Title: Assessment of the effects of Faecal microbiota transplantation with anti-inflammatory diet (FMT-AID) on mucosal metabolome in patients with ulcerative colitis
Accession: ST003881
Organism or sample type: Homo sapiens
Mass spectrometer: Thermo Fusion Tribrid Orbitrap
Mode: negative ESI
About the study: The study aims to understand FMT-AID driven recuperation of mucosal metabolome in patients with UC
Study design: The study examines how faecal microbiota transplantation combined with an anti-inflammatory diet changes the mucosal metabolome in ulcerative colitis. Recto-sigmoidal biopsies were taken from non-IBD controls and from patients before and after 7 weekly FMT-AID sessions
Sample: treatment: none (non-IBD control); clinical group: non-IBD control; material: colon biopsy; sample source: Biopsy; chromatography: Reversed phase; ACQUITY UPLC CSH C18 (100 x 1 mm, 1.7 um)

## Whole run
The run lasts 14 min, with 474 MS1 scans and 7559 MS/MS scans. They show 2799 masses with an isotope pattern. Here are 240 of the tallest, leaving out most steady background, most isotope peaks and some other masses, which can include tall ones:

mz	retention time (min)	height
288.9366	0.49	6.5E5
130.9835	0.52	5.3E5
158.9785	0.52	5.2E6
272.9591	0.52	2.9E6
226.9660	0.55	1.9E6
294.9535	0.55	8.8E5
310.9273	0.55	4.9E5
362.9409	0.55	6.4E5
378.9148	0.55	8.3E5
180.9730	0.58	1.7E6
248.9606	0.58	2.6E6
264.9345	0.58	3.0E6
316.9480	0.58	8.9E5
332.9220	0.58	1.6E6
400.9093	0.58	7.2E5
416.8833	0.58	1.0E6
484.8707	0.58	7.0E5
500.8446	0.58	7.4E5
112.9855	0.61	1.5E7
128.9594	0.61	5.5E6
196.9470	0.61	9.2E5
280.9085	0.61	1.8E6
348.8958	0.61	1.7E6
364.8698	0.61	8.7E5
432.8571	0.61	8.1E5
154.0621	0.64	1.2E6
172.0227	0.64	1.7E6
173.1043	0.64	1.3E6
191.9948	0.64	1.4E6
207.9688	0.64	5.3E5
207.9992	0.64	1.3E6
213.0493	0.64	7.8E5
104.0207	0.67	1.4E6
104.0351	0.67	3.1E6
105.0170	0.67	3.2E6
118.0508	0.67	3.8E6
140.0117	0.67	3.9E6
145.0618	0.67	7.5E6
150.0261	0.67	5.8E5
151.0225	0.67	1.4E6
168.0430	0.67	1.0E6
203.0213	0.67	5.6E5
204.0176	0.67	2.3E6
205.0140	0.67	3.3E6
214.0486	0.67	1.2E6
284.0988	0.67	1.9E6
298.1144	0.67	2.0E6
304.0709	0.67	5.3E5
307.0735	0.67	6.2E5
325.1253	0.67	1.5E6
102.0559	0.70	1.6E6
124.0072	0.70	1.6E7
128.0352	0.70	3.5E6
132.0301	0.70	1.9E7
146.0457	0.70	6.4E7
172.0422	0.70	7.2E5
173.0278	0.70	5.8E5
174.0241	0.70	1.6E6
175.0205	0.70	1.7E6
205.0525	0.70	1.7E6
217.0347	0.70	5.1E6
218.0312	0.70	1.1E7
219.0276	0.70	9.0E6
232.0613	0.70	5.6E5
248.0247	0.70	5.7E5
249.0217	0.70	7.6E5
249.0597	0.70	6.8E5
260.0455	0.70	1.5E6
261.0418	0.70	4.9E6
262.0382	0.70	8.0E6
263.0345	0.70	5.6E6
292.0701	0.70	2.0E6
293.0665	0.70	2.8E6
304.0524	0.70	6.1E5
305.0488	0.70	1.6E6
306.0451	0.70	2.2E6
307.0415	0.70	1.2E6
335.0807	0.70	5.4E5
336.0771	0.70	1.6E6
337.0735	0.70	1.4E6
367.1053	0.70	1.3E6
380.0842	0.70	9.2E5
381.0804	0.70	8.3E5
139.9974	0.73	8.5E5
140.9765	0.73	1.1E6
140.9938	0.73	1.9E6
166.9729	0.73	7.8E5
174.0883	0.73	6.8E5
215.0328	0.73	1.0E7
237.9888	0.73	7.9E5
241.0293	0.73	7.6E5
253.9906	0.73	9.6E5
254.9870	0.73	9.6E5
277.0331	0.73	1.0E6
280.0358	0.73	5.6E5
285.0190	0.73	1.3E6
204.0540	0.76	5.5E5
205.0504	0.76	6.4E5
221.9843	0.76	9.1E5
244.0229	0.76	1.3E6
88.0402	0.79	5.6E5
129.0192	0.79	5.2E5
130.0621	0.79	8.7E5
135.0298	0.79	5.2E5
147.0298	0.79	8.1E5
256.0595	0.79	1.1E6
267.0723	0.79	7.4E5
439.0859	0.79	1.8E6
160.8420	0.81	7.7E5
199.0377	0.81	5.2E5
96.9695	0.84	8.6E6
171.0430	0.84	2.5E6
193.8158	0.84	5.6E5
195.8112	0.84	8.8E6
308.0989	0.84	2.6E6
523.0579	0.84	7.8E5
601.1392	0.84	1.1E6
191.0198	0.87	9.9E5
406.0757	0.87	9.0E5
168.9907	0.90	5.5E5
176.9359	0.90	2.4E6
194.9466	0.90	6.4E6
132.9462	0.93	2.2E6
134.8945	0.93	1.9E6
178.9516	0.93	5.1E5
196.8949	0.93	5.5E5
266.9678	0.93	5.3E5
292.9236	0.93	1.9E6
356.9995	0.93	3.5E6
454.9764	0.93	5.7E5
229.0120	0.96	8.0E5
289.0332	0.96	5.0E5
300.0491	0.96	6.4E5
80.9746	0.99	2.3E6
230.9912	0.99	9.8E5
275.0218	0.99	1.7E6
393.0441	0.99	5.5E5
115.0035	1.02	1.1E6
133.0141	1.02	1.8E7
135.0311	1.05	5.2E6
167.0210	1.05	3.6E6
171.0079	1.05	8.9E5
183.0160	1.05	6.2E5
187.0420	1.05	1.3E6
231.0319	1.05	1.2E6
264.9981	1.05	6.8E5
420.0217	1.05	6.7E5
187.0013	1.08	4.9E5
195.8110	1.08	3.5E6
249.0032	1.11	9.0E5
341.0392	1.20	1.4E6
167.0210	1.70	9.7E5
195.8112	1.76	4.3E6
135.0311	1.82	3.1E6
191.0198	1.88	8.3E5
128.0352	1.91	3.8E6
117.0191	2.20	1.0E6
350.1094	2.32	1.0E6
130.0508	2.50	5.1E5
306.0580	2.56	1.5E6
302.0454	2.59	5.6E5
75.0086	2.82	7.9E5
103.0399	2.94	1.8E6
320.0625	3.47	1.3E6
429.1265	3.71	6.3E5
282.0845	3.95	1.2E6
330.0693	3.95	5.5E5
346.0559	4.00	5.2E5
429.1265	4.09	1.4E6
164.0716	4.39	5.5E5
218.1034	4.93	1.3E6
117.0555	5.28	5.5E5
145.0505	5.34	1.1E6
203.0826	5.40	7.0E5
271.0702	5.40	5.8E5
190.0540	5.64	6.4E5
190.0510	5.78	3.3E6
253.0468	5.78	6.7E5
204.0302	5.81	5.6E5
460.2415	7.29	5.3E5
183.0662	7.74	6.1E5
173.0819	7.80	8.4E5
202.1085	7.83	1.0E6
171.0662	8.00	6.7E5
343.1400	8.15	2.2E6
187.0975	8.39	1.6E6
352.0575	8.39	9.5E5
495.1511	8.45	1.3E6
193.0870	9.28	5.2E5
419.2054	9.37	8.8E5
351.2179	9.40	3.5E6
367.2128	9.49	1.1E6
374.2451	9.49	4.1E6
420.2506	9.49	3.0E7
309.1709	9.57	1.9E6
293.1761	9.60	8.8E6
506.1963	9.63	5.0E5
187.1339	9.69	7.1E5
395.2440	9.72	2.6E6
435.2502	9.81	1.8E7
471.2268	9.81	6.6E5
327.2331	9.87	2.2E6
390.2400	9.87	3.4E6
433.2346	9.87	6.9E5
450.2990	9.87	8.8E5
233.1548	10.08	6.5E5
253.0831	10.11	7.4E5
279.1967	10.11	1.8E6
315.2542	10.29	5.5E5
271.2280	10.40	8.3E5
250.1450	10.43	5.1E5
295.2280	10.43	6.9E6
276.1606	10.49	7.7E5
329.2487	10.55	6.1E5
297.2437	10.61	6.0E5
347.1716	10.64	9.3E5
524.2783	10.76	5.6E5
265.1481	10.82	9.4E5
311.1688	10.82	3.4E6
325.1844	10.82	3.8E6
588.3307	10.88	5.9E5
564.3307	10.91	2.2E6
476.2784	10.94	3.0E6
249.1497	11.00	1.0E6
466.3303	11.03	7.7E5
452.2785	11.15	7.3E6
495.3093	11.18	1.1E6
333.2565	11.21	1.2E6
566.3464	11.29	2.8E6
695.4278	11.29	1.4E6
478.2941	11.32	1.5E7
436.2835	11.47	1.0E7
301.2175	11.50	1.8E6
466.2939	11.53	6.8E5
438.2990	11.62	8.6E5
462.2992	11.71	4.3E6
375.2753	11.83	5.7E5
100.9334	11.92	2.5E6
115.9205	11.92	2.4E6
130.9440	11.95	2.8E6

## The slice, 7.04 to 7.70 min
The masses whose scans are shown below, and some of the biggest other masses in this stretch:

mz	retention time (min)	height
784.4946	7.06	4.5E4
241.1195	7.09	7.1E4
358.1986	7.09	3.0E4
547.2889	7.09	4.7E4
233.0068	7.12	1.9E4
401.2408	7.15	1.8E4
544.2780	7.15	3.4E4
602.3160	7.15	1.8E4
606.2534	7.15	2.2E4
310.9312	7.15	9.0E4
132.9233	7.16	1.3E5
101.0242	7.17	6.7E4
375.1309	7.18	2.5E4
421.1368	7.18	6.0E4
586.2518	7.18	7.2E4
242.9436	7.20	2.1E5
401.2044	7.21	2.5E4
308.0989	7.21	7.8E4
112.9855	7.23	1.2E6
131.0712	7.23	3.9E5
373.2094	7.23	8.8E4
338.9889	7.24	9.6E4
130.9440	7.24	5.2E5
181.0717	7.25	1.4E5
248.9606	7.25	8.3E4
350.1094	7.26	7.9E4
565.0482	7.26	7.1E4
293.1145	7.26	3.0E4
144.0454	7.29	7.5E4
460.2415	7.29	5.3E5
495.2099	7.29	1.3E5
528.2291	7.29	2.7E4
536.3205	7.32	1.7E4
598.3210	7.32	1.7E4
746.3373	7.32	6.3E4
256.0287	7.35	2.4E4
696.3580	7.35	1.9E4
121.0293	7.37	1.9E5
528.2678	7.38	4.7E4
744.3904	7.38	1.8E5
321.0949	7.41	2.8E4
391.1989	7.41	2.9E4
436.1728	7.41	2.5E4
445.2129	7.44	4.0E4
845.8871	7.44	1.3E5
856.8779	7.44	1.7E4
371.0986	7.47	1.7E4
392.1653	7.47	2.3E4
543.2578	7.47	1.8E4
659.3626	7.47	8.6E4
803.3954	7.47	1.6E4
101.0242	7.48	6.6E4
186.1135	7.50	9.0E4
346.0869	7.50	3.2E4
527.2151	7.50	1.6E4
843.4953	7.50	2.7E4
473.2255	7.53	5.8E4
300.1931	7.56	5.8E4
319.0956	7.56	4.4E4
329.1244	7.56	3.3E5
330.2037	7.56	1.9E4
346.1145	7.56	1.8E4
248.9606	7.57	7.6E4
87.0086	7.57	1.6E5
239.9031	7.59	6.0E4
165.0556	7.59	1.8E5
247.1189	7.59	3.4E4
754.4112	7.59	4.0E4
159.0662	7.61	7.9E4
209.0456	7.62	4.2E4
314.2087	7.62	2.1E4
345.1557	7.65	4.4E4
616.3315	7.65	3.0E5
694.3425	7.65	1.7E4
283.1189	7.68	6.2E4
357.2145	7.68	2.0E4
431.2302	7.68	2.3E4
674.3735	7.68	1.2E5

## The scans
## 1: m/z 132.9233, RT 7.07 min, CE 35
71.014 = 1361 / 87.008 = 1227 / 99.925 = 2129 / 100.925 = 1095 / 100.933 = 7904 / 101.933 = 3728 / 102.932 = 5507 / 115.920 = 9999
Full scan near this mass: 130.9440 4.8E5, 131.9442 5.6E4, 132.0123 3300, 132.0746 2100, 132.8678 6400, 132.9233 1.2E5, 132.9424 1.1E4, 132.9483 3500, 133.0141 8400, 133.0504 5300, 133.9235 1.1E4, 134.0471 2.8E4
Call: Likely inorganic or metal-containing ion.

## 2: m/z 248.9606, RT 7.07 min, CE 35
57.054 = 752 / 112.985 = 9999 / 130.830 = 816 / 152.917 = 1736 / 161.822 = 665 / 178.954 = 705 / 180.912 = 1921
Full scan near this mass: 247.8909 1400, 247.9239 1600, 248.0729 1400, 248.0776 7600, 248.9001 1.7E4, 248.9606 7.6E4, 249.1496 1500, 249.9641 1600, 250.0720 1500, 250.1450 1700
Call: Likely inorganic or metal-containing ion. This scan alone may not settle the call.

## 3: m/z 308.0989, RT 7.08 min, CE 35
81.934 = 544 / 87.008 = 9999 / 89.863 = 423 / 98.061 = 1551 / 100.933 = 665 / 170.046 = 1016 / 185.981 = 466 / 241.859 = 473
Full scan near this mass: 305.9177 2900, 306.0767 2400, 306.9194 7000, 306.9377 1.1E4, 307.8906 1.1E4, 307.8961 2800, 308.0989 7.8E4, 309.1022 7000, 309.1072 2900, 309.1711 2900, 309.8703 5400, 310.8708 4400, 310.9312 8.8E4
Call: [M-H]- of C11H19NO9; best candidate, uncertain: N-acetylneuraminate, CC(=O)NC1C(O)CC(O)(C(=O)O)OC1C(O)C(O)CO. Likely class: Organooxygen compounds.
Candidates for C11H19NO9 [M-H]-, with the chance of each:
N-acetylneuraminate, CC(=O)NC1C(O)CC(O)(C(=O)O)OC1C(O)C(O)CO 0.52
Aceneuramic acid, CC(=O)NC(C(O)CC(=O)C(=O)O)C(O)C(O)C(O)CO 0.08
none of these 0.40
Annotated peaks:
87.008 C3H3O3-
98.061 C5H8NO-
170.046 C7H8NO4-

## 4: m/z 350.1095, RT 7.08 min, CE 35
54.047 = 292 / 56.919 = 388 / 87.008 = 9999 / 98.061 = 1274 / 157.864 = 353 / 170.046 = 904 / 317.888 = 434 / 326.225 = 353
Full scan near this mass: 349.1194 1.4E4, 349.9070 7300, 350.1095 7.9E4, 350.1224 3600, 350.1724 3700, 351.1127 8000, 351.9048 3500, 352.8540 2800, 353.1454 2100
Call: C13H20NO10-; most likely C13H21NO10 as [M-H]-. No structure assigned. Likely class: Organooxygen compounds.
Candidates for C13H21NO10 [M-H]-, with the chance of each:
N-Acetyl-9-O-acetylneuraminic acid, CC(=O)NC1C(O)CC(O)(C(=O)O)OC1C(O)C(O)COC(C)=O 0.47
7-O-Acetyl-N-acetylneuraminic acid, CC(=O)NC1C(O)CC(O)(C(=O)O)OC1C(OC(C)=O)C(O)CO 0.10
CC(=O)NC(C(O)CC(=O)C(=O)O)C(O)C(O)C(O)COC(C)=O 0.05
CC(=O)NC1C(O)CC(O)(C(=O)O)OC1C(O)C(CO)OC(C)=O 0.04
CC(=O)NC1C(OC(C)=O)CC(O)(C(=O)O)OC1C(O)C(O)CO 0.03
none of these 0.31
Annotated peaks:
87.008 C3H3O3-
98.061 C5H8NO-
170.046 C7H8NO4-

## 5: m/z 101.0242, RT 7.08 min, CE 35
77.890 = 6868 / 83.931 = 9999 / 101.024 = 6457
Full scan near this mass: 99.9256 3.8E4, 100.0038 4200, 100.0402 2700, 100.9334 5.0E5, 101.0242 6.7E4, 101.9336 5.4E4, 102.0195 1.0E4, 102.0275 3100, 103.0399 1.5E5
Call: Tentative composition C4H5O3-. Possibly formed in the source. The spectrum may be mixed.

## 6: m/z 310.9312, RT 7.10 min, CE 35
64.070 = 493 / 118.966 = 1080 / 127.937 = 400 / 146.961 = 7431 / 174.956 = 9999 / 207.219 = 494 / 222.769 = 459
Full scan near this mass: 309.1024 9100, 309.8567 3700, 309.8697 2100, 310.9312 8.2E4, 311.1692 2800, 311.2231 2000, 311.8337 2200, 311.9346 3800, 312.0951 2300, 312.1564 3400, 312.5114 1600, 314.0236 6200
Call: Likely inorganic or metal-containing ion.

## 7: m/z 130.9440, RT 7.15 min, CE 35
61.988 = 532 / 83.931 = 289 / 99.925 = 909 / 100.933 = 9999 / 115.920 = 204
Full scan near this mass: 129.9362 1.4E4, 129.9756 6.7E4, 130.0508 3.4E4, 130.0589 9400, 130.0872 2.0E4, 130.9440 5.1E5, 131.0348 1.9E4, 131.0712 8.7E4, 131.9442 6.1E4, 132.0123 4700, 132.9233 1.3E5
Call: Likely inorganic or metal-containing ion.

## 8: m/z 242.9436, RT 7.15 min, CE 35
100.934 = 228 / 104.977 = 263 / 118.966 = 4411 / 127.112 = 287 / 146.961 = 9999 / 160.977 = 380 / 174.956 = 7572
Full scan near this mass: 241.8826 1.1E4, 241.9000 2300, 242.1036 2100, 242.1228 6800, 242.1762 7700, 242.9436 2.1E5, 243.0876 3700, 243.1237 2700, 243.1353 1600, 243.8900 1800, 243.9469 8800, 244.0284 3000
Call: Likely inorganic or metal-containing ion. This scan alone may not settle the call.

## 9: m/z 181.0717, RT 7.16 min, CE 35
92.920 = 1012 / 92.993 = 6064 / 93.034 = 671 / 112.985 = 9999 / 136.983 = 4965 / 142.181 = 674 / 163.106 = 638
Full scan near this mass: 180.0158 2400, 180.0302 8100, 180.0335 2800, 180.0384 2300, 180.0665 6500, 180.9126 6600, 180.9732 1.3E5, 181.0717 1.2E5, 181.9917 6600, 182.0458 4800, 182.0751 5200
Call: Tentative composition C6H13O6-. Some main peaks are unassigned, so the spectrum may be mixed. The spectrum may be mixed.

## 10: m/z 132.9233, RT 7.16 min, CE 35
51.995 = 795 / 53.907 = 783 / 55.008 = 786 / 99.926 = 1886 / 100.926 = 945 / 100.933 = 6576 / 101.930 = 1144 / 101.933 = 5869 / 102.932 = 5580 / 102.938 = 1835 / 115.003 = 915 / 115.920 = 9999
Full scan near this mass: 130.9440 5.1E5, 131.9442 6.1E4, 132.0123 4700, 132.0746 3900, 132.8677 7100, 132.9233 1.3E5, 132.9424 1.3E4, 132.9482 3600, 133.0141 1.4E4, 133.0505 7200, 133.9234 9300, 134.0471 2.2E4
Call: Likely inorganic or metal-containing ion.

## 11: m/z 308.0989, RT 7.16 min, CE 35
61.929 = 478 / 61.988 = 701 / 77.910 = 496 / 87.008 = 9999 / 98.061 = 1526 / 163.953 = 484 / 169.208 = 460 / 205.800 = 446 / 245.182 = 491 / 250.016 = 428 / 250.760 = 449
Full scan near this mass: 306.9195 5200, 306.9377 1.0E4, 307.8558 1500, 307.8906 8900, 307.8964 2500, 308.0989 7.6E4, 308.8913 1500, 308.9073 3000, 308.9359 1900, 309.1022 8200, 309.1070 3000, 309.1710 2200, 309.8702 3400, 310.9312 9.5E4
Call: [M-H]- of C11H19NO9, probably N-acetylneuraminate, CC(=O)NC1C(O)CC(O)(C(=O)O)OC1C(O)C(O)CO. Likely class: Organooxygen compounds. This scan alone may not settle the call.
Candidates for C11H19NO9 [M-H]-, with the chance of each:
N-acetylneuraminate, CC(=O)NC1C(O)CC(O)(C(=O)O)OC1C(O)C(O)CO 0.75
Aceneuramic acid, CC(=O)NC(C(O)CC(=O)C(=O)O)C(O)C(O)C(O)CO 0.05
none of these 0.20
Annotated peaks:
87.008 C3H3O3-
98.061 C5H8NO-

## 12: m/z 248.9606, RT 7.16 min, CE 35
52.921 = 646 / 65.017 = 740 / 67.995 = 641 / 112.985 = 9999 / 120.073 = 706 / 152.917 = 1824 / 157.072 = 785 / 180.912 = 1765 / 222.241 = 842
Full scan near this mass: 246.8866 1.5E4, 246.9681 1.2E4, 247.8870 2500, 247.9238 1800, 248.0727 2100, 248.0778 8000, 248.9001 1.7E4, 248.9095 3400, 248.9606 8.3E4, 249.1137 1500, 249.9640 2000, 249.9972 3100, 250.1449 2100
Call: Likely inorganic or metal-containing ion. This scan alone may not settle the call.

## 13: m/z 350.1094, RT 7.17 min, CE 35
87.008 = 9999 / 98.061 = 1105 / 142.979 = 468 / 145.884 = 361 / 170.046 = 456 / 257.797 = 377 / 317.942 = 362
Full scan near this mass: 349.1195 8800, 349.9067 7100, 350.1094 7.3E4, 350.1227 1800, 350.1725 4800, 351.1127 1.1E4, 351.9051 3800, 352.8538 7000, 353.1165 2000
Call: C13H20NO10-; most likely C13H21NO10 as [M-H]-. No structure assigned. Likely class: Organooxygen compounds.
Candidates for C13H21NO10 [M-H]-, with the chance of each:
N-Acetyl-9-O-acetylneuraminic acid, CC(=O)NC1C(O)CC(O)(C(=O)O)OC1C(O)C(O)COC(C)=O 0.47
7-O-Acetyl-N-acetylneuraminic acid, CC(=O)NC1C(O)CC(O)(C(=O)O)OC1C(OC(C)=O)C(O)CO 0.10
CC(=O)NC(C(O)CC(=O)C(=O)O)C(O)C(O)C(O)COC(C)=O 0.05
CC(=O)NC1C(O)CC(O)(C(=O)O)OC1C(O)C(CO)OC(C)=O 0.04
CC(=O)NC1C(OC(C)=O)CC(O)(C(=O)O)OC1C(O)C(O)CO 0.03
none of these 0.31
Annotated peaks:
87.008 C3H3O3-
98.061 C5H8NO-
170.046 C7H8NO4-

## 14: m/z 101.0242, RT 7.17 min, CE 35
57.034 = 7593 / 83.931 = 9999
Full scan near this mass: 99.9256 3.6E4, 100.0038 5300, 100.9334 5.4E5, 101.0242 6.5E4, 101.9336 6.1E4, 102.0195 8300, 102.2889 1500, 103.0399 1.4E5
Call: Tentative composition C4H5O3-. Possibly formed in the source. The spectrum may be mixed.

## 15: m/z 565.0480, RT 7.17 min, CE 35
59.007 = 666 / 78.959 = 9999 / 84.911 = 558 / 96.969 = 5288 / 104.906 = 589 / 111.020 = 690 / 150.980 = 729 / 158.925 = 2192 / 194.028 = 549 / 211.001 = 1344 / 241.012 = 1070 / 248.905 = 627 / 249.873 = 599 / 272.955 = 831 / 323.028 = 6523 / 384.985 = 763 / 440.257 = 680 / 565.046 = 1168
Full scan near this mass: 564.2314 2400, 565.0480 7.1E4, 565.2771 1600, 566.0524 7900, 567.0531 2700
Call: Uridine diphosphate glucose, C15H24N2O17P2, [M-H]-, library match (level 2). SMILES O=c1nc(O)ccn1C1OC(COP(=O)(O)OP(=O)(O)OC2OC(CO)C(O)C(O)C2O)C(O)C1O Isomers are not excluded. Compound class: Nucleosides, nucleotides, and analogues / Pyrimidine nucleotides.
Annotated peaks:
78.959 O3P-
96.969 H2O4P-
111.020 C4H3N2O2-
211.001 C5H8O7P-
241.012 C6H10O8P-
323.028 C9H12N2O9P-
565.046 precursor

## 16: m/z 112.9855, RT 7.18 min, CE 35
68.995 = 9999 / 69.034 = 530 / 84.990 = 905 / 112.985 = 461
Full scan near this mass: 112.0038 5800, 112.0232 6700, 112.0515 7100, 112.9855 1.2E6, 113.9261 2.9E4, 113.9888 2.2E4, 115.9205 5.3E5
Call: [M-H]- of C2HF3O2, probably Trifluoroacetic acid, O=C(O)C(F)(F)F. Likely class: Carboxylic acids and derivatives.
Candidates for C2HF3O2 [M-H]-, with the chance of each:
Trifluoroacetic acid, O=C(O)C(F)(F)F 0.81
none of these 0.19
Annotated peaks:
68.995 CF3- loss of CO2
84.990 CF3O- loss of CO
112.985 precursor

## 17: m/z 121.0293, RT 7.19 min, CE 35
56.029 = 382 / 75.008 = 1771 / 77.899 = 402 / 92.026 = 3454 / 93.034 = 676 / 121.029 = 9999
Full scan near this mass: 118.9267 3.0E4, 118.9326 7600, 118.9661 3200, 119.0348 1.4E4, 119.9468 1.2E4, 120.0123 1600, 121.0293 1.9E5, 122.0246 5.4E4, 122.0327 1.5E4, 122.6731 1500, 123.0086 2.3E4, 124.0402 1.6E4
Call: Tentatively 4-hydroxybenzaldehyde, O=Cc1ccc(O)cc1 or a related isomer (C7H6O2, [M-H]-). Likely class: Organooxygen compounds.
Candidates for C7H6O2 [M-H]-, with the chance of each:
4-hydroxybenzaldehyde, O=Cc1ccc(O)cc1 0.49
3-Hydroxybenzaldehyde, O=Cc1cccc(O)c1 0.18
3-(hydroxymethylidene)cyclopenta-1,4-diene-1-carbaldehyde, O=CC1=CC(=CO)C=C1 0.04
none of these 0.29
Annotated peaks:
92.026 C6H4O-•
93.034 C6H5O- loss of CO
121.029 precursor

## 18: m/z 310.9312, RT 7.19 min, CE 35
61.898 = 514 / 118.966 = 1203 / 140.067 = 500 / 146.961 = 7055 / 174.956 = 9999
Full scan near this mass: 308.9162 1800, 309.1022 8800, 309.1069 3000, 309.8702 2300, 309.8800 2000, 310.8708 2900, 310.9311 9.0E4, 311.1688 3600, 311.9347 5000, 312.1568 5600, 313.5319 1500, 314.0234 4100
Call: Likely inorganic or metal-containing ion.

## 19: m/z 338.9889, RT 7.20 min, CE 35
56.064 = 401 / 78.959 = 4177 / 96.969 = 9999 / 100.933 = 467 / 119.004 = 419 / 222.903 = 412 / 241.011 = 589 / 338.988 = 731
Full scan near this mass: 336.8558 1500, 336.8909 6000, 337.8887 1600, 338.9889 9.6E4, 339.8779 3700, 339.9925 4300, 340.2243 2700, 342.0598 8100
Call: C6H13O12P2-; most likely C6H14O12P2 as [M-H]-. No structure assigned. Likely class: Organooxygen compounds.
Annotated peaks:
78.959 O3P-
96.969 H2O4P-
222.903 HO10P2-
241.011 C6H10O8P- loss of H3PO4
338.988 precursor

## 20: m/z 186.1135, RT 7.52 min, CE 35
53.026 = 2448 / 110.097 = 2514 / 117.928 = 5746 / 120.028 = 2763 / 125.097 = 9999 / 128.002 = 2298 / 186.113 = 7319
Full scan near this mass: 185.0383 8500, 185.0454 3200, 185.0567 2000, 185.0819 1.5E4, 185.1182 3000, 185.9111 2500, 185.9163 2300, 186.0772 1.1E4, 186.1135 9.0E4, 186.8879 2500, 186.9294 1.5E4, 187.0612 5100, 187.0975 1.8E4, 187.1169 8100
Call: Tentative composition C9H16NO3-.

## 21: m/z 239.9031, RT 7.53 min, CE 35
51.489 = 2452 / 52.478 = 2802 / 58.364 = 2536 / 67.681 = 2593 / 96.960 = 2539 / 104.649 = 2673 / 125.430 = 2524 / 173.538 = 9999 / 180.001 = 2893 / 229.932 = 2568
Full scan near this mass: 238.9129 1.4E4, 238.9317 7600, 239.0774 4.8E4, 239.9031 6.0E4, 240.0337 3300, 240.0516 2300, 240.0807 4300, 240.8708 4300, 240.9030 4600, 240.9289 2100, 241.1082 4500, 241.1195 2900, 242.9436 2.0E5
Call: Likely inorganic or metal-containing ion. This scan alone may not settle the call.

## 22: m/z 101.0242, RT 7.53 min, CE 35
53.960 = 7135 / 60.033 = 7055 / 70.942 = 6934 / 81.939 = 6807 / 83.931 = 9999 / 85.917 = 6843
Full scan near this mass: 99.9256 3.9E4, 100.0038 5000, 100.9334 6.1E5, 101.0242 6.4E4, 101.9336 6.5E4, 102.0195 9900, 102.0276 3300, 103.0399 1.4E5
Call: Tentative composition C4H5O3-. Possibly formed in the source. Some main peaks are unassigned, so the spectrum may be mixed. The spectrum may be mixed.

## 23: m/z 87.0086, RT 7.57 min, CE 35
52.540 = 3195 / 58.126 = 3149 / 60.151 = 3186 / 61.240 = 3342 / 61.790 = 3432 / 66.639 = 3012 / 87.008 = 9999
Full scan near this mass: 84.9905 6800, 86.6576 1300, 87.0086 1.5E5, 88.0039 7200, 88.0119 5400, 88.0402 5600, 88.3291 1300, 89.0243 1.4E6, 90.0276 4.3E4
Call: Tentative composition C3H3O3-. This scan alone may not settle the call. Some main peaks are unassigned, so the spectrum may be mixed.

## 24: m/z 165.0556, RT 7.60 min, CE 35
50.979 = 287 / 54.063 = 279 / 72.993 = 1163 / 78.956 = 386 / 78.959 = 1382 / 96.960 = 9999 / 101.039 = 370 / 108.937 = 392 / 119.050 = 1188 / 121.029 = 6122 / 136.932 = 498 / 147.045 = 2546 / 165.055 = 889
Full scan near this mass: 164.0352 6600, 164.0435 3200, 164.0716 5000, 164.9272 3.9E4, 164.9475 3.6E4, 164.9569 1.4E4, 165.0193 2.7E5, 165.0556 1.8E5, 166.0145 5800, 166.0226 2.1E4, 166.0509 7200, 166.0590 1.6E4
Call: Composition C9H9O3-; not identified further. Some main peaks are unassigned, so the spectrum may be mixed. The spectrum may be mixed.

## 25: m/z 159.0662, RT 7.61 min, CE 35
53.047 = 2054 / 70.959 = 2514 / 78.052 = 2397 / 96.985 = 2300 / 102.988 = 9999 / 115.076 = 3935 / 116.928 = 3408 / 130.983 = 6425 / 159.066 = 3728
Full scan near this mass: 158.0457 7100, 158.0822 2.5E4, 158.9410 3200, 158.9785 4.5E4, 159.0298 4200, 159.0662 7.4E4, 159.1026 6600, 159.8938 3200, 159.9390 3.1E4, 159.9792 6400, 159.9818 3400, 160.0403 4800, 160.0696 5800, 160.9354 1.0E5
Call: Composition C7H11O4-; not identified further. Some main peaks are unassigned, so the spectrum may be mixed.

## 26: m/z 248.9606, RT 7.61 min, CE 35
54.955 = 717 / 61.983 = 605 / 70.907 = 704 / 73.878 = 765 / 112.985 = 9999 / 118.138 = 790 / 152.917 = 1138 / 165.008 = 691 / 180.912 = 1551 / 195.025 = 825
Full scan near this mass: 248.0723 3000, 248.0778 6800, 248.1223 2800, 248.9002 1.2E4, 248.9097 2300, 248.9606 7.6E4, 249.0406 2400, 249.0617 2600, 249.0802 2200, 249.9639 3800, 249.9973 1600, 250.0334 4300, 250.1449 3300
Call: Likely inorganic or metal-containing ion. This scan alone may not settle the call.

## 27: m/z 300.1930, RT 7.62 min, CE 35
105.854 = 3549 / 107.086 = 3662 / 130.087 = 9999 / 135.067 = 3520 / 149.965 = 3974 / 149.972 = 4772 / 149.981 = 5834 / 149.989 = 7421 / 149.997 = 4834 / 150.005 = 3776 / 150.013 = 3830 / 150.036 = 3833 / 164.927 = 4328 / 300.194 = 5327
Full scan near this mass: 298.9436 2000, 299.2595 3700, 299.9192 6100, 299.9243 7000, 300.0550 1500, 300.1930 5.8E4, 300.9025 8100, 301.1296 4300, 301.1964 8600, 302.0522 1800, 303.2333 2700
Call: Composition C14H26N3O4-; not identified further. This scan alone may not settle the call. Some main peaks are unassigned, so the spectrum may be mixed.

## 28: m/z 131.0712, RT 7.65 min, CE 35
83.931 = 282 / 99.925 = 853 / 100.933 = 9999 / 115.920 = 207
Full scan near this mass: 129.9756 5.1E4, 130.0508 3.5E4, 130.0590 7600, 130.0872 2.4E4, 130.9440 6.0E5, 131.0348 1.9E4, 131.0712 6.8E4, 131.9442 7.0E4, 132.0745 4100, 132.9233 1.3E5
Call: Likely inorganic or metal-containing ion. The spectrum may be mixed.

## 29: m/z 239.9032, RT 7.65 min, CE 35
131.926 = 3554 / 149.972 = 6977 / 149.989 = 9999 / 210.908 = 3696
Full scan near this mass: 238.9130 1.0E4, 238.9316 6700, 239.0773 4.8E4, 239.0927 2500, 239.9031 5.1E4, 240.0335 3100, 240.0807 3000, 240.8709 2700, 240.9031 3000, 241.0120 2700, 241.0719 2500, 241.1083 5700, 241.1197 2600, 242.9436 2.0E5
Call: Tentative composition C6HCl3NO3-. This scan alone may not settle the call. Some main peaks are unassigned, so the spectrum may be mixed.

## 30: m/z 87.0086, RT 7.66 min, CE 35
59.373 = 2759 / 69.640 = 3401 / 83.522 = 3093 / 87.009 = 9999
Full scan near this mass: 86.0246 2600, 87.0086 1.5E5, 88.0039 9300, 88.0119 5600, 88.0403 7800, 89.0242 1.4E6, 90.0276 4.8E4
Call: Tentative composition C3H3O3-. This scan alone may not settle the call.

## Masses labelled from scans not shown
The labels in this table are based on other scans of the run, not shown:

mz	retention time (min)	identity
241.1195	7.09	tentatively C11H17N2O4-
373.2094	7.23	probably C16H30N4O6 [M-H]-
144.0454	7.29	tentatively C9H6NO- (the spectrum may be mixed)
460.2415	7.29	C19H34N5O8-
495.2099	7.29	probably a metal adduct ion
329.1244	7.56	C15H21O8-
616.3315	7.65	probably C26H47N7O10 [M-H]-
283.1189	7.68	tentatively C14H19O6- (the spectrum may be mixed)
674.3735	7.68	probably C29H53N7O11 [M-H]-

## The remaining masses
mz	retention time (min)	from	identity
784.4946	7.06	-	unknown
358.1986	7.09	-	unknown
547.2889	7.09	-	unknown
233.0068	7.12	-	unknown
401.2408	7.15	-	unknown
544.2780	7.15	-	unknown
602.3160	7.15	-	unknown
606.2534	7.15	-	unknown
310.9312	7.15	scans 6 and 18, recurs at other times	probably an inorganic or metal-containing ion (perhaps background, or a peak's tail)
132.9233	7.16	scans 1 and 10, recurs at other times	probably an inorganic or metal-containing ion (perhaps background, or a peak's tail)
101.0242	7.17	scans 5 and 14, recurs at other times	tentatively C4H5O3- (the spectrum may be mixed) (perhaps background, or a peak's tail)
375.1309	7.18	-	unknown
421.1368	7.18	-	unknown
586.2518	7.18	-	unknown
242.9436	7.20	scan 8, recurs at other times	probably an inorganic or metal-containing ion (perhaps background, or a peak's tail)
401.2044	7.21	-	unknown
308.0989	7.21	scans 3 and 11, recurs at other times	likely N-acetylneuraminate, C11H19NO9 [M-H]- (perhaps background, or a peak's tail)
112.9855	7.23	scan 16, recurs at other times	likely Trifluoroacetic acid, C2HF3O2 [M-H]-, usually a lab contaminant (perhaps background, or a peak's tail)
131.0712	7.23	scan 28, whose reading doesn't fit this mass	unknown
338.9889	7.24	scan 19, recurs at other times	probably C6H14O12P2 [M-H]- (perhaps background, or a peak's tail)
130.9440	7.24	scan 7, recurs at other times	probably an inorganic or metal-containing ion (perhaps background, or a peak's tail)
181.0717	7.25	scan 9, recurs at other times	tentatively C6H13O6- (the spectrum may be mixed) (perhaps background, or a peak's tail)
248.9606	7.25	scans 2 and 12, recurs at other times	probably an inorganic or metal-containing ion (perhaps background, or a peak's tail)
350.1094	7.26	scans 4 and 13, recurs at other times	probably C13H21NO10 [M-H]- (perhaps background, or a peak's tail)
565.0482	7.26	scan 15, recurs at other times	putatively Uridine diphosphate glucose or an isomer, C15H24N2O17P2 [M-H]- (perhaps background, or a peak's tail)
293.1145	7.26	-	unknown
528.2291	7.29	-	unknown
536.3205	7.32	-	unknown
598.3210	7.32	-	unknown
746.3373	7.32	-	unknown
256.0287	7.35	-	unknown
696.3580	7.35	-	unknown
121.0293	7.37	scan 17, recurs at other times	tentatively 4-hydroxybenzaldehyde or an isomer, C7H6O2 [M-H]- (perhaps background, or a peak's tail)
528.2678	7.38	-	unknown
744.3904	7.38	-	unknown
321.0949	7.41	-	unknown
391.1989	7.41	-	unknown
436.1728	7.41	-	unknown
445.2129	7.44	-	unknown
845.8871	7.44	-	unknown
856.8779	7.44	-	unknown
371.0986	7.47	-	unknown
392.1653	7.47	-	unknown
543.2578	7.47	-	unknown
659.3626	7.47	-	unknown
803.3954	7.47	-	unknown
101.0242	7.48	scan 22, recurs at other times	tentatively C4H5O3- (the spectrum may be mixed) (perhaps background, or a peak's tail)
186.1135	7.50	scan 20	tentatively C9H16NO3-
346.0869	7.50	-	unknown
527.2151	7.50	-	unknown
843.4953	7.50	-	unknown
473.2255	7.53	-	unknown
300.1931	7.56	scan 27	probably C14H26N3O4- (the spectrum may be mixed)
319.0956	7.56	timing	probably [M+Cl]- of the molecule that gives 329.1244 (C14H20O6)
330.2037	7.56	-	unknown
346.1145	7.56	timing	probably [M+NO3]- of the molecule that gives 329.1244 (C14H20O6)
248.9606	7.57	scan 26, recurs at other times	probably an inorganic or metal-containing ion (perhaps background, or a peak's tail)
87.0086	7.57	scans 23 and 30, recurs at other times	tentatively C3H3O3- (the spectrum may be mixed) (perhaps background, or a peak's tail)
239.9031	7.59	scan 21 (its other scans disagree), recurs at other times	probably an inorganic or metal-containing ion (perhaps background, or a peak's tail)
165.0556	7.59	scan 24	probably C9H9O3- (the spectrum may be mixed)
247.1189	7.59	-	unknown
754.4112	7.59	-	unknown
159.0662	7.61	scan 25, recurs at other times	probably C7H11O4- (the spectrum may be mixed) (perhaps background, or a peak's tail)
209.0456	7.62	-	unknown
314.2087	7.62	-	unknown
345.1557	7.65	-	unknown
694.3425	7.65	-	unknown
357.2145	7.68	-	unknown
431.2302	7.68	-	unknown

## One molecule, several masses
- At 7.56 min, 3 masses probably come from one molecule, C14H20O6: 329.1244 [M+HCOO]-, 319.0956 [M+Cl]- and 346.1145 [M+NO3]-.